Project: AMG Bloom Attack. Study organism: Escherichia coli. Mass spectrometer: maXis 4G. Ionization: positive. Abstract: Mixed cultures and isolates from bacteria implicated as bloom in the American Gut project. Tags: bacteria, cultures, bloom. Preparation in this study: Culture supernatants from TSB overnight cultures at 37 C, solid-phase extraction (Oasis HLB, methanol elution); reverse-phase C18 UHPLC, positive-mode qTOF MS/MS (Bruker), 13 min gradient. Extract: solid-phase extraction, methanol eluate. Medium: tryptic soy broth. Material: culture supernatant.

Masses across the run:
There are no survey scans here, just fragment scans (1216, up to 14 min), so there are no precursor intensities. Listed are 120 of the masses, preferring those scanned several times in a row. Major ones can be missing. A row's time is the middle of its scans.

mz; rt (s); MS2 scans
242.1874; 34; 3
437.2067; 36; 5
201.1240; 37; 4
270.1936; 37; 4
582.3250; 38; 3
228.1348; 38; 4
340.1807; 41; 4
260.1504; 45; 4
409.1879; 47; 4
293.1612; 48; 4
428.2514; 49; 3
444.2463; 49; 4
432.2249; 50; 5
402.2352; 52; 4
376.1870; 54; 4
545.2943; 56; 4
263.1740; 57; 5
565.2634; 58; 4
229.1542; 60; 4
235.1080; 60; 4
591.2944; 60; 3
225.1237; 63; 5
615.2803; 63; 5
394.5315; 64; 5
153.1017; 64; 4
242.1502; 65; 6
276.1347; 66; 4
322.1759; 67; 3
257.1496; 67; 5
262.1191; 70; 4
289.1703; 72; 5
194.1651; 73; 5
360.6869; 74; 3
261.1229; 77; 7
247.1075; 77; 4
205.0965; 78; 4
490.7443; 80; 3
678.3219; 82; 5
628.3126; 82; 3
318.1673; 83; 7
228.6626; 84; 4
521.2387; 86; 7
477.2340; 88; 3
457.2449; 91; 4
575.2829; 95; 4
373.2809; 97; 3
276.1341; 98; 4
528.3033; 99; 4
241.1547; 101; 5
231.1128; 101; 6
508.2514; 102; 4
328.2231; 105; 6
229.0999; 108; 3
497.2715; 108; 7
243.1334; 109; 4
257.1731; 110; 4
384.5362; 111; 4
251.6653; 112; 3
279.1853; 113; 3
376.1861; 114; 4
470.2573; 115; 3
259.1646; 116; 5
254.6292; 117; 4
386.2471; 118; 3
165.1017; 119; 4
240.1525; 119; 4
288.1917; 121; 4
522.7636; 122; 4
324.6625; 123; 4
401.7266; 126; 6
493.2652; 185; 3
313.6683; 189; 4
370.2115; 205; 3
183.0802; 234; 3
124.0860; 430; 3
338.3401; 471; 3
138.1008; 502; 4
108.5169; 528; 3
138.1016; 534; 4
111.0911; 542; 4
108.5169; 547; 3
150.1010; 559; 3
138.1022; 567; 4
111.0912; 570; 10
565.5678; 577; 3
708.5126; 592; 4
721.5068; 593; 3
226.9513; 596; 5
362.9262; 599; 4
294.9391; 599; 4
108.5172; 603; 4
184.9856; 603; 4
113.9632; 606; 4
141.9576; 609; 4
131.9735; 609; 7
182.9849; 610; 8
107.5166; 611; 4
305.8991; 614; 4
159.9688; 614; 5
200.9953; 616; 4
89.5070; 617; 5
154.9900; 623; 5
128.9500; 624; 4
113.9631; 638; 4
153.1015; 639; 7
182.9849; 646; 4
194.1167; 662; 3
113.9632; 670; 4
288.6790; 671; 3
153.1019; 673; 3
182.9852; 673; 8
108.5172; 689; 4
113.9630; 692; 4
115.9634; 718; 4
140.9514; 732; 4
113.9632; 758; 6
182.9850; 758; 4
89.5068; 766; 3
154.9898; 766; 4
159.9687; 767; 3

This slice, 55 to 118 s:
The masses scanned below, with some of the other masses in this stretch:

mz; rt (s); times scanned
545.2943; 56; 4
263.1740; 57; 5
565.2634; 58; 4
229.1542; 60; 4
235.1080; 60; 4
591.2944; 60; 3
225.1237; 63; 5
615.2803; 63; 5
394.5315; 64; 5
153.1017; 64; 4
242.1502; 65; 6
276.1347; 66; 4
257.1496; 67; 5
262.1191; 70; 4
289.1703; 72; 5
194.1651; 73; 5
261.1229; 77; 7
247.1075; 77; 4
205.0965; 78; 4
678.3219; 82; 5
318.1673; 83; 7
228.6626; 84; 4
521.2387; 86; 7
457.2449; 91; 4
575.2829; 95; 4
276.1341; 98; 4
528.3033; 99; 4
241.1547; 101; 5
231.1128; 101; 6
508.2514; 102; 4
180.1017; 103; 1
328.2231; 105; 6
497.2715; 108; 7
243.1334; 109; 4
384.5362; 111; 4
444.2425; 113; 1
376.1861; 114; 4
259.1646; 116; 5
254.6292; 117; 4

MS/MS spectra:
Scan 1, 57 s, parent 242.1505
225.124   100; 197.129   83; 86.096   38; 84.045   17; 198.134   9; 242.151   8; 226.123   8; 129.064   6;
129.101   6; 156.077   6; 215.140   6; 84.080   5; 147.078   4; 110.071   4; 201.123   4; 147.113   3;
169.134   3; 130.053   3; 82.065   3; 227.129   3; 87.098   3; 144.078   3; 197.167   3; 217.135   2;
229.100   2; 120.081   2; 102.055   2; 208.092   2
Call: [M+H]+ of C11H19N3O3; a weak lead is CC(C)CC1NC(=O)C(CCC(N)=O)NC1=O or something close to it. Likely class: Carboxylic acids and derivatives.
Annotated peaks: 84.045 C4H6NO+; 84.080 C5H10N+; 86.096 C5H12N+; 129.064 C5H9N2O2+; 129.101 C6H13N2O+; 147.078 C5H11N2O3+ (C6H9N lost); 156.077 C6H10N3O2+ (C5H10O lost); 197.129 C10H17N2O2+ (CH3NO lost); 215.140 C10H19N2O3+ (HCN lost); 225.124 C11H17N2O3+ (NH3 lost); 242.151 C11H20N3O3+ precursor

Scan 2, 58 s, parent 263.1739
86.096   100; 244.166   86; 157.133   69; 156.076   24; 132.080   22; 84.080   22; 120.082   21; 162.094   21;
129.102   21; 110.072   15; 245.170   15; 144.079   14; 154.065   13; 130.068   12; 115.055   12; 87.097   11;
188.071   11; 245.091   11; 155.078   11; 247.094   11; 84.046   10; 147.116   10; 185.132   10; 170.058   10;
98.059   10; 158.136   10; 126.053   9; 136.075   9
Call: Best ion formula, uncertain: C15H23N2O2+. A better scan would help confirm this.
Annotated peaks: 84.046 C4H6NO+; 84.080 C5H10N+; 86.096 C5H12N+; 98.059 C5H8NO+; 115.055 C9H7+; 120.082 C8H10N+; 126.053 C6H8NO2+; 129.102 C6H13N2O+; 132.080 C9H10N+; 136.075 C8H10NO+; 144.079 C10H10N+; 147.116 C11H15+; 157.133 C8H17N2O+; 185.132 C14H17+ (CH6N2O2 lost)

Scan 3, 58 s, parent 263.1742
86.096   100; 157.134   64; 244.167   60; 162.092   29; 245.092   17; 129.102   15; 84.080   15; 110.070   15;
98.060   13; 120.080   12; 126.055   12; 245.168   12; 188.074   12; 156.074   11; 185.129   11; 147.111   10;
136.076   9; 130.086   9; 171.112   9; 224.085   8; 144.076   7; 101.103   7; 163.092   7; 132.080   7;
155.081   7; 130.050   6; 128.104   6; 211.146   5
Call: Best ion formula, uncertain: C15H23N2O2+. A better scan would help confirm this.
Annotated peaks: 84.080 C5H10N+; 86.096 C5H12N+; 98.060 C5H8NO+; 120.080 C8H10N+; 126.055 C6H8NO2+; 129.102 C6H13N2O+; 130.086 C6H12NO2+; 132.080 C9H10N+; 136.076 C8H10NO+; 147.111 C6H15N2O2+; 155.081 C7H11N2O2+; 157.134 C8H17N2O+; 162.092 C10H12NO+; 171.112 C8H15N2O2+ (C7H8 lost); 185.129 C9H17N2O2+ (C6H6 lost); 211.146 C11H19N2O2+ (C4H4 lost)

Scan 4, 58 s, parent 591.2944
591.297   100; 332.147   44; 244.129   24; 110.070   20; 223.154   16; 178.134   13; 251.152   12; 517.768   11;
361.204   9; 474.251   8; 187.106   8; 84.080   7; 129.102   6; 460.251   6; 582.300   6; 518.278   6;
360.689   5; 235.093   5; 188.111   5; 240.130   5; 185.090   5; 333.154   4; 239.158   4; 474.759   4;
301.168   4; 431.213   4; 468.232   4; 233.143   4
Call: Small ions: 84.080 C5H10N+. No confident formula. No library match.

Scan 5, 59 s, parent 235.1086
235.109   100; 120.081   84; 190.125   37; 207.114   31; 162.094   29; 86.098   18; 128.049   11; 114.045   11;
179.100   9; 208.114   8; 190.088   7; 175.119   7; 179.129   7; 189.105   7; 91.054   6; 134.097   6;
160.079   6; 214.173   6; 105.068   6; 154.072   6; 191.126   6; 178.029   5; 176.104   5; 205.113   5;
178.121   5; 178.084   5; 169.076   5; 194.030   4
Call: Best ion formula, uncertain: C12H15N2O3+.
Annotated peaks: 91.054 C7H7+; 120.081 C8H10N+; 128.049 C9H6N+; 134.097 C9H12N+; 169.076 C11H9N2+; 207.114 C11H15N2O2+ (CO lost); 235.109 C12H15N2O3+ precursor

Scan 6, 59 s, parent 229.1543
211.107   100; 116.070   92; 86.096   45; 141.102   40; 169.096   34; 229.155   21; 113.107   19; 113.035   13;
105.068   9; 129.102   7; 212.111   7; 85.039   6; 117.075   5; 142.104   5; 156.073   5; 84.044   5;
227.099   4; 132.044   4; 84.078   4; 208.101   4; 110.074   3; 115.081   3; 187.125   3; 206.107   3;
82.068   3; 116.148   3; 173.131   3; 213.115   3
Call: Ion C11H21N2O3+, likely [M+H]+ of C11H20N2O3; structure open. Likely class: Carboxylic acids and derivatives.
Annotated peaks: 84.044 C4H6NO+; 85.039 C3H5N2O+; 86.096 C5H12N+; 105.068 C8H9+; 113.035 C4H5N2O2+; 113.107 C6H13N2+; 116.070 C5H10NO2+; 129.102 C6H13N2O+; 141.102 C7H13N2O+ (C4H8O2 lost); 169.096 C8H13N2O2+ (C3H8O lost); 229.155 C11H21N2O3+ precursor

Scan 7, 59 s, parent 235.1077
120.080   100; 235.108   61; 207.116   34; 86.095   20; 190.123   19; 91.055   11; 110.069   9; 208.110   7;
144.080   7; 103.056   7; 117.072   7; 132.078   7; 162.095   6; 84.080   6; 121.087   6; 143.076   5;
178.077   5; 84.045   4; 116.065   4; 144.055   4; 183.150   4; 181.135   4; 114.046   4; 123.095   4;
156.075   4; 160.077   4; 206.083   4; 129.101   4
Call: [M+H]+ of C12H14N2O3; a weak lead is CYCLO(-PHE-SER), O=C1NC(Cc2ccccc2)C(=O)NC1CO or something close to it. A better scan would help confirm this.
Annotated peaks: 84.045 C4H6NO+; 84.080 C5H10N+; 91.055 C7H7+; 120.080 C8H10N+; 144.080 C10H10N+ (C2H5NO3 lost); 235.108 C12H15N2O3+ precursor

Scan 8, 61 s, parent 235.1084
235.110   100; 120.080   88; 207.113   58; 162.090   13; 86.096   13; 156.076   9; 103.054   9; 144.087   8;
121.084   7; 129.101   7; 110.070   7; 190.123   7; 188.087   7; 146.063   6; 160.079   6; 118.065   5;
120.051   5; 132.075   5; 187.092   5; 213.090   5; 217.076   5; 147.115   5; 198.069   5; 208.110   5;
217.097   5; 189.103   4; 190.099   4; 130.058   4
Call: [M+H]+ of C12H14N2O3; a weak lead is CYCLO(-PHE-SER), O=C1NC(Cc2ccccc2)C(=O)NC1CO or something close to it. Likely class: Carboxylic acids and derivatives. A better scan would help confirm this.
Annotated peaks: 103.054 C8H7+; 118.065 C8H8N+; 120.080 C8H10N+; 147.115 C11H15+ (CN2O3 lost); 162.090 C10H12NO+ (C2H3NO2 lost); 189.103 C11H13N2O+ (CH2O2 lost); 207.113 C11H15N2O2+ (CO lost); 217.097 C12H13N2O2+ (H2O lost); 235.110 C12H15N2O3+ precursor

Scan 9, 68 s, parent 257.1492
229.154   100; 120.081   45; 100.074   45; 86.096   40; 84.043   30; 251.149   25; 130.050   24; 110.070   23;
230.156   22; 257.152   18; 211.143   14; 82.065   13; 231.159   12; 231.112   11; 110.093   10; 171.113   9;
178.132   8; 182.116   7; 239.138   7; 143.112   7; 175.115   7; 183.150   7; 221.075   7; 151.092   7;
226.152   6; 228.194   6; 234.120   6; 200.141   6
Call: Best ion formula, uncertain: C12H21N2O4+.
Annotated peaks: 82.065 C5H8N+; 84.043 C4H6NO+; 86.096 C5H12N+; 100.074 C5H10NO+; 120.081 C8H10N+; 130.050 C5H8NO3+; 171.113 C8H15N2O2+ (C4H6O2 lost); 182.116 C10H16NO2+ (C2H5NO2 lost); 183.150 C10H19N2O+ (C2H2O3 lost); 211.143 C11H19N2O2+ (CH2O2 lost); 229.154 C11H21N2O3+ (CO lost); 239.138 C12H19N2O3+ (H2O lost)

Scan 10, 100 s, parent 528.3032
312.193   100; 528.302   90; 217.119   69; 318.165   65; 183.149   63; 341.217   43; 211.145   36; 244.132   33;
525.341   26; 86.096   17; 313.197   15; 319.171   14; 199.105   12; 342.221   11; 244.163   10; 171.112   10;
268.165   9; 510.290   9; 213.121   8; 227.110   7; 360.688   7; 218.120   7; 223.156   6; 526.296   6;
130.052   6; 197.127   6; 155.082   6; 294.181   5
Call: Ion C24H42N5O8+, likely [M+H]+ of C24H41N5O8; structure open. Likely class: Polypeptides.
Annotated peaks: 86.096 C5H12N+; 155.082 C7H11N2O2+; 171.112 C8H15N2O2+; 183.149 C10H19N2O+; 197.127 C10H17N2O2+; 199.105 C4H15N4O5+; 217.119 C9H17N2O4+; 244.132 C15H18NO2+; 244.163 C11H22N3O3+; 268.165 C13H22N3O3+; 294.181 C15H24N3O3+; 312.193 C15H26N3O4+; 318.165 C13H24N3O6+; 510.290 C24H40N5O7+ (H2O lost)
Candidates for C24H41N5O8 [M+H]+, with the chance of each: 0.08 CCC(C)C(NC(=O)C1CCCN1)C(=O)NC(C(=O)N1CCCC1C(=O)NC(C(=O)O)C(C)O)C(C)O (in silico); 0.05 CC(C)CC(NC(=O)C1CCCN1)C(=O)NC(C(=O)N1CCCC1C(=O)NC(C(=O)O)C(C)O)C(C)O (in silico); 0.87 something else

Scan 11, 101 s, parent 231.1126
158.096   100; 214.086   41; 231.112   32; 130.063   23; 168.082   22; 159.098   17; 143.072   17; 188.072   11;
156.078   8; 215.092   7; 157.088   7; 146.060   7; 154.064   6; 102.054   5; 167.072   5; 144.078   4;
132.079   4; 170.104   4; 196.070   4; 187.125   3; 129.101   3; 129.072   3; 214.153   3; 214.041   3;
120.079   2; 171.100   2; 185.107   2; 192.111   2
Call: [M+H]+ of C13H14N2O2. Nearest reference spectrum Tetrahydroharman-3-carboxylic acid, CC1NC(C(=O)O)Cc2c1[nH]c1ccccc21; the fit is partial, so an isomer is as likely. Belongs to Harmala alkaloids.
Annotated peaks: 102.054 C4H8NO2+; 130.063 C9H8N+; 146.060 C9H8NO+ (C4H7NO lost); 154.064 C11H8N+ (C2H7NO2 lost); 158.096 C11H12N+ (C2H3NO2 lost); 185.107 C12H13N2+ (CH2O2 lost); 214.086 C13H12NO2+ (NH3 lost); 231.112 C13H15N2O2+ precursor

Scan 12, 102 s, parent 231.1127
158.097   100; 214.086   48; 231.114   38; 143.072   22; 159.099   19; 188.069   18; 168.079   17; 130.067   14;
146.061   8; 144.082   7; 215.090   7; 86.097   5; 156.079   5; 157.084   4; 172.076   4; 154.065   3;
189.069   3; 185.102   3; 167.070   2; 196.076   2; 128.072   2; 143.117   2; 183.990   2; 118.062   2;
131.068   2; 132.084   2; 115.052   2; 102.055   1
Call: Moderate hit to Tetrahydroharman-3-carboxylic acid, c1cccc2c3c([nH]c12)C(C)NC(C(=O)O)C3; C13H14N2O2 as [M+H]+. The formula is firmer than the structure. Class: Alkaloids and derivatives / Harmala alkaloids.
Annotated peaks: 102.055 C4H8NO2+; 115.052 C9H7+; 146.061 C9H8NO+ (C4H7NO lost); 154.065 C11H8N+ (C2H7NO2 lost); 156.079 C11H10N+ (C2H5NO2 lost); 158.097 C11H12N+ (C2H3NO2 lost); 168.079 C12H10N+ (CH5NO2 lost); 172.076 C11H10NO+ (C2H5NO lost); 188.069 C11H10NO2+ (C2H5N lost); 196.076 C13H10NO+ (H2O + NH3 lost); 214.086 C13H12NO2+ (NH3 lost); 231.114 C13H15N2O2+ precursor

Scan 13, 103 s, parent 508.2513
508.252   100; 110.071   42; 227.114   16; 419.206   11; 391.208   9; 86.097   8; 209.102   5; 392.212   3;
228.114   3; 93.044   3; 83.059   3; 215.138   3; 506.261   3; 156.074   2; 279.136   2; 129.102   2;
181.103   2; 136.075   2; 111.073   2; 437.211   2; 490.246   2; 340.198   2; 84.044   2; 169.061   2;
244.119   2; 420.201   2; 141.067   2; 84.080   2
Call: Ion C22H34N7O7+, likely [M+H]+ of C22H33N7O7; structure open. Likely class: Polypeptides.
Annotated peaks: 83.059 C4H7N2+; 84.044 C4H6NO+; 86.097 C5H12N+; 93.044 C5H5N2+; 110.071 C5H8N3+; 129.102 C6H13N2O+; 136.075 C8H10NO+; 169.061 C7H9N2O3+; 215.138 C10H19N2O3+; 228.114 C13H14N3O+; 391.208 C18H27N6O4+; 437.211 C19H29N6O6+ (C3H5NO lost); 508.252 C22H34N7O7+ precursor
Candidates for C22H33N7O7 [M+H]+, with the chance of each: 0.21 CCC(C)C(NC(=O)CNC(=O)C1CCC(=O)N1)C(=O)NC(Cc1cnc[nH]1)C(=O)NC(C)C(=O)O (in silico); 0.79 something else

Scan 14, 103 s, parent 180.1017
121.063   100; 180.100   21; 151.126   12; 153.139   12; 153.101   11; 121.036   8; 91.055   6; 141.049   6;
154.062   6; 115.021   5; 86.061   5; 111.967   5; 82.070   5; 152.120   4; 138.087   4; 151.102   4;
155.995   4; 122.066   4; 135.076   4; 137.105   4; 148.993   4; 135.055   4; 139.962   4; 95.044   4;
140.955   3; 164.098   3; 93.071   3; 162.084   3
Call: Ion formula C10H14NO2+; adduct and structure open.
Annotated peaks: 86.061 C4H8NO+ (C6H6O lost); 91.055 C7H7+ (C3H7NO2 lost); 121.063 C8H9O+ (C2H5NO lost); 180.100 C10H14NO2+ precursor

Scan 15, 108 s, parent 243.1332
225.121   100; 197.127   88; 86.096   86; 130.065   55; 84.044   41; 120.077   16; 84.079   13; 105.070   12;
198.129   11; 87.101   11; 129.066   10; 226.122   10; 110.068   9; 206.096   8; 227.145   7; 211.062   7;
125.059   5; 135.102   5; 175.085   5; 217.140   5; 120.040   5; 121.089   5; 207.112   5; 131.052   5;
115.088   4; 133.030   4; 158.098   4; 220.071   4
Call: Ion C11H19N2O4+, likely [M+H]+ of C11H18N2O4; structure open. Likely class: Carboxylic acids and derivatives.
Annotated peaks: 84.044 C4H6NO+; 84.079 C5H10N+; 86.096 C5H12N+; 105.070 C8H9+; 115.088 C5H11N2O+; 125.059 C7H9O2+; 129.066 C5H9N2O2+; 130.065 C9H8N+; 135.102 C6H15O3+; 175.085 C10H11N2O+; 197.127 C10H17N2O2+ (CH2O2 lost); 207.112 C11H15N2O2+ (2 H2O lost); 225.121 C11H17N2O3+ (H2O lost)
Candidates for C11H18N2O4 [M+H]+, with the chance of each: 0.38 CC(C)CC1NC(=O)C(CCC(=O)O)NC1=O; 0.06 Pyroglutamylleucine, CC(C)CC(NC(=O)C1CCC(=O)N1)C(=O)O; 0.06 3-(5-butan-2-yl-3,6-dioxopiperazin-2-yl)propanoic acid, CCC(C)C1NC(=O)C(CCC(=O)O)NC1=O; 0.50 something else

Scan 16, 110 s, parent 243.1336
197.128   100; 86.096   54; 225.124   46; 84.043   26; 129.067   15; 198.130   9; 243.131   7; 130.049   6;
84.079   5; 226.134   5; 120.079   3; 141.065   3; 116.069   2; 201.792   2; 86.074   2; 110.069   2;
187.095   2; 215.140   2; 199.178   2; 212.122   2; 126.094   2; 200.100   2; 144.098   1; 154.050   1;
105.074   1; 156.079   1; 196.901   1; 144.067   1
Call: Ion C11H19N2O4+, likely [M+H]+ of C11H18N2O4; structure open. Likely class: Carboxylic acids and derivatives.
Annotated peaks: 84.043 C4H6NO+; 84.079 C5H10N+; 86.096 C5H12N+; 129.067 C5H9N2O2+; 130.049 C5H8NO3+; 197.128 C10H17N2O2+ (CH2O2 lost); 225.124 C11H17N2O3+ (H2O lost); 243.131 C11H19N2O4+ precursor
Candidates for C11H18N2O4 [M+H]+, with the chance of each: 0.07 3-(5-butan-2-yl-3,6-dioxopiperazin-2-yl)propanoic acid, CCC(C)C1NC(=O)C(CCC(=O)O)NC1=O; 0.06 PyroglutamylIsoleucine, CCC(C)C(NC(=O)C1CCC(=O)N1)C(=O)O; 0.05 Pyroglutamylleucine, CC(C)CC(NC(=O)C1CCC(=O)N1)C(=O)O; 0.82 something else

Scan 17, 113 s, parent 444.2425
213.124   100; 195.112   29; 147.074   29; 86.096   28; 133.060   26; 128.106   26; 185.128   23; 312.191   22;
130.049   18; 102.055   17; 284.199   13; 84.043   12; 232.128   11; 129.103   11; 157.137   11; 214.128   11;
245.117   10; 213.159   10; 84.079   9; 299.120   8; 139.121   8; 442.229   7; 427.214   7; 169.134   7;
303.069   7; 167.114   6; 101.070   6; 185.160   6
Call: Ion C19H34N5O7+, likely [M+H]+ of C19H33N5O7; structure open.
Annotated peaks: 84.043 C4H6NO+; 84.079 C5H10N+; 86.096 C5H12N+; 101.070 C4H9N2O+; 102.055 C4H8NO2+; 128.106 C7H14NO+; 129.103 C6H13N2O+; 130.049 C5H8NO3+; 133.060 C4H9N2O3+; 167.114 C4H15N4O3+; 169.134 C9H17N2O+; 185.128 C9H17N2O2+; 195.112 C10H15N2O2+; 213.124 C10H17N2O3+; 213.159 C11H21N2O2+; 232.128 C9H18N3O4+; 312.191 C15H26N3O4+; 427.214 C19H31N4O7+ (NH3 lost)

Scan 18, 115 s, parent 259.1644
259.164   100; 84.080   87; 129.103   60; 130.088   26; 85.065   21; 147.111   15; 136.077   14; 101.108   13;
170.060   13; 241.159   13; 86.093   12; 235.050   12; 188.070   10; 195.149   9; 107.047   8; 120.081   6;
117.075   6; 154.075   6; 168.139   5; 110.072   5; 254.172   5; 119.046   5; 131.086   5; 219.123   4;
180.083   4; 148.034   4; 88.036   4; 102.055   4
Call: Ion C12H23N2O4+, likely [M+H]+ of C12H22N2O4; structure open. Likely class: Carboxylic acids and derivatives.
Annotated peaks: 84.080 C5H10N+; 85.065 C5H9O+; 101.108 C5H13N2+; 102.055 C4H8NO2+; 119.046 C3H7N2O3+; 120.081 C8H10N+; 129.103 C6H13N2O+; 130.088 C6H12NO2+; 131.086 C10H11+; 136.077 C8H10NO+; 147.111 C6H15N2O2+; 168.139 C10H18NO+ (C2H5NO3 lost); 195.149 C11H19N2O+ (CH2O2 + H2O lost); 259.164 C12H23N2O4+ precursor

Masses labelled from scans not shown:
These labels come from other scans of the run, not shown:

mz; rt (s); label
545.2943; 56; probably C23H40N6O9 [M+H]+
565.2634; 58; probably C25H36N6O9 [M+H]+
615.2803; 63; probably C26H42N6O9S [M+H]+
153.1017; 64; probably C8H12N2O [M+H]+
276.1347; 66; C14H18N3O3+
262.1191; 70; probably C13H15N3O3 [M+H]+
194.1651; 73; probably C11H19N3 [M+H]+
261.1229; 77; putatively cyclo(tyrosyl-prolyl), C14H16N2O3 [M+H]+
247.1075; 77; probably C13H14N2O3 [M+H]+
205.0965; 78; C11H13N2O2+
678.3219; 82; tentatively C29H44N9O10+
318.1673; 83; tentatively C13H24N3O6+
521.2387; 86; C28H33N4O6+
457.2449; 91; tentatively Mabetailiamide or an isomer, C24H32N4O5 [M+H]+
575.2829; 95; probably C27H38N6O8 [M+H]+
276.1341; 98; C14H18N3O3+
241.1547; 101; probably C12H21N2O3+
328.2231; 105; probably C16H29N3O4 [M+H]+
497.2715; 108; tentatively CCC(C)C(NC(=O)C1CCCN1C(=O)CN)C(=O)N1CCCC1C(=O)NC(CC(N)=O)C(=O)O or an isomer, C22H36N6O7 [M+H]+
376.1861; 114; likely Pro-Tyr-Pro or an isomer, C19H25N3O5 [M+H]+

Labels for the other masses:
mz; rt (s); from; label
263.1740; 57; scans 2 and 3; tentatively C15H23N2O2+
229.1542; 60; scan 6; probably C11H20N2O3 [M+H]+
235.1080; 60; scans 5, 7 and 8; tentatively CYCLO(-PHE-SER) or an isomer, C12H14N2O3 [M+H]+
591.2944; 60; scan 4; unassigned
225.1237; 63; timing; probably [M+H-NH3]+ of the molecule that gives 242.1502 (tentatively CC(C)CC1NC(=O)C(CCC(N)=O)NC1=O or an isomer)
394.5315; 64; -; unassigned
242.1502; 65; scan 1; tentatively CC(C)CC1NC(=O)C(CCC(N)=O)NC1=O or an isomer, C11H19N3O3 [M+H]+
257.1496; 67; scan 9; tentatively C12H21N2O4+
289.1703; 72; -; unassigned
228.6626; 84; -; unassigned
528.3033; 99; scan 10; probably C24H41N5O8 [M+H]+
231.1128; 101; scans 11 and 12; tentatively Tetrahydroharman-3-carboxylic acid or an isomer, C13H14N2O2 [M+H]+
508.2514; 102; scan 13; probably C22H33N7O7 [M+H]+
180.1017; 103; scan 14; C10H14NO2+
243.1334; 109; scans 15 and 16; probably C11H18N2O4 [M+H]+
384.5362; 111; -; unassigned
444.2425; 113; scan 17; probably C19H33N5O7 [M+H]+
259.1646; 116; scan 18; probably C12H22N2O4 [M+H]+
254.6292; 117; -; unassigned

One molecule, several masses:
- At 65 s, 2 masses probably come from one molecule, tentatively CC(C)CC1NC(=O)C(CCC(N)=O)NC1=O or an isomer (C11H19N3O3): 242.1502 [M+H]+ and 225.1237 [M+H-NH3]+.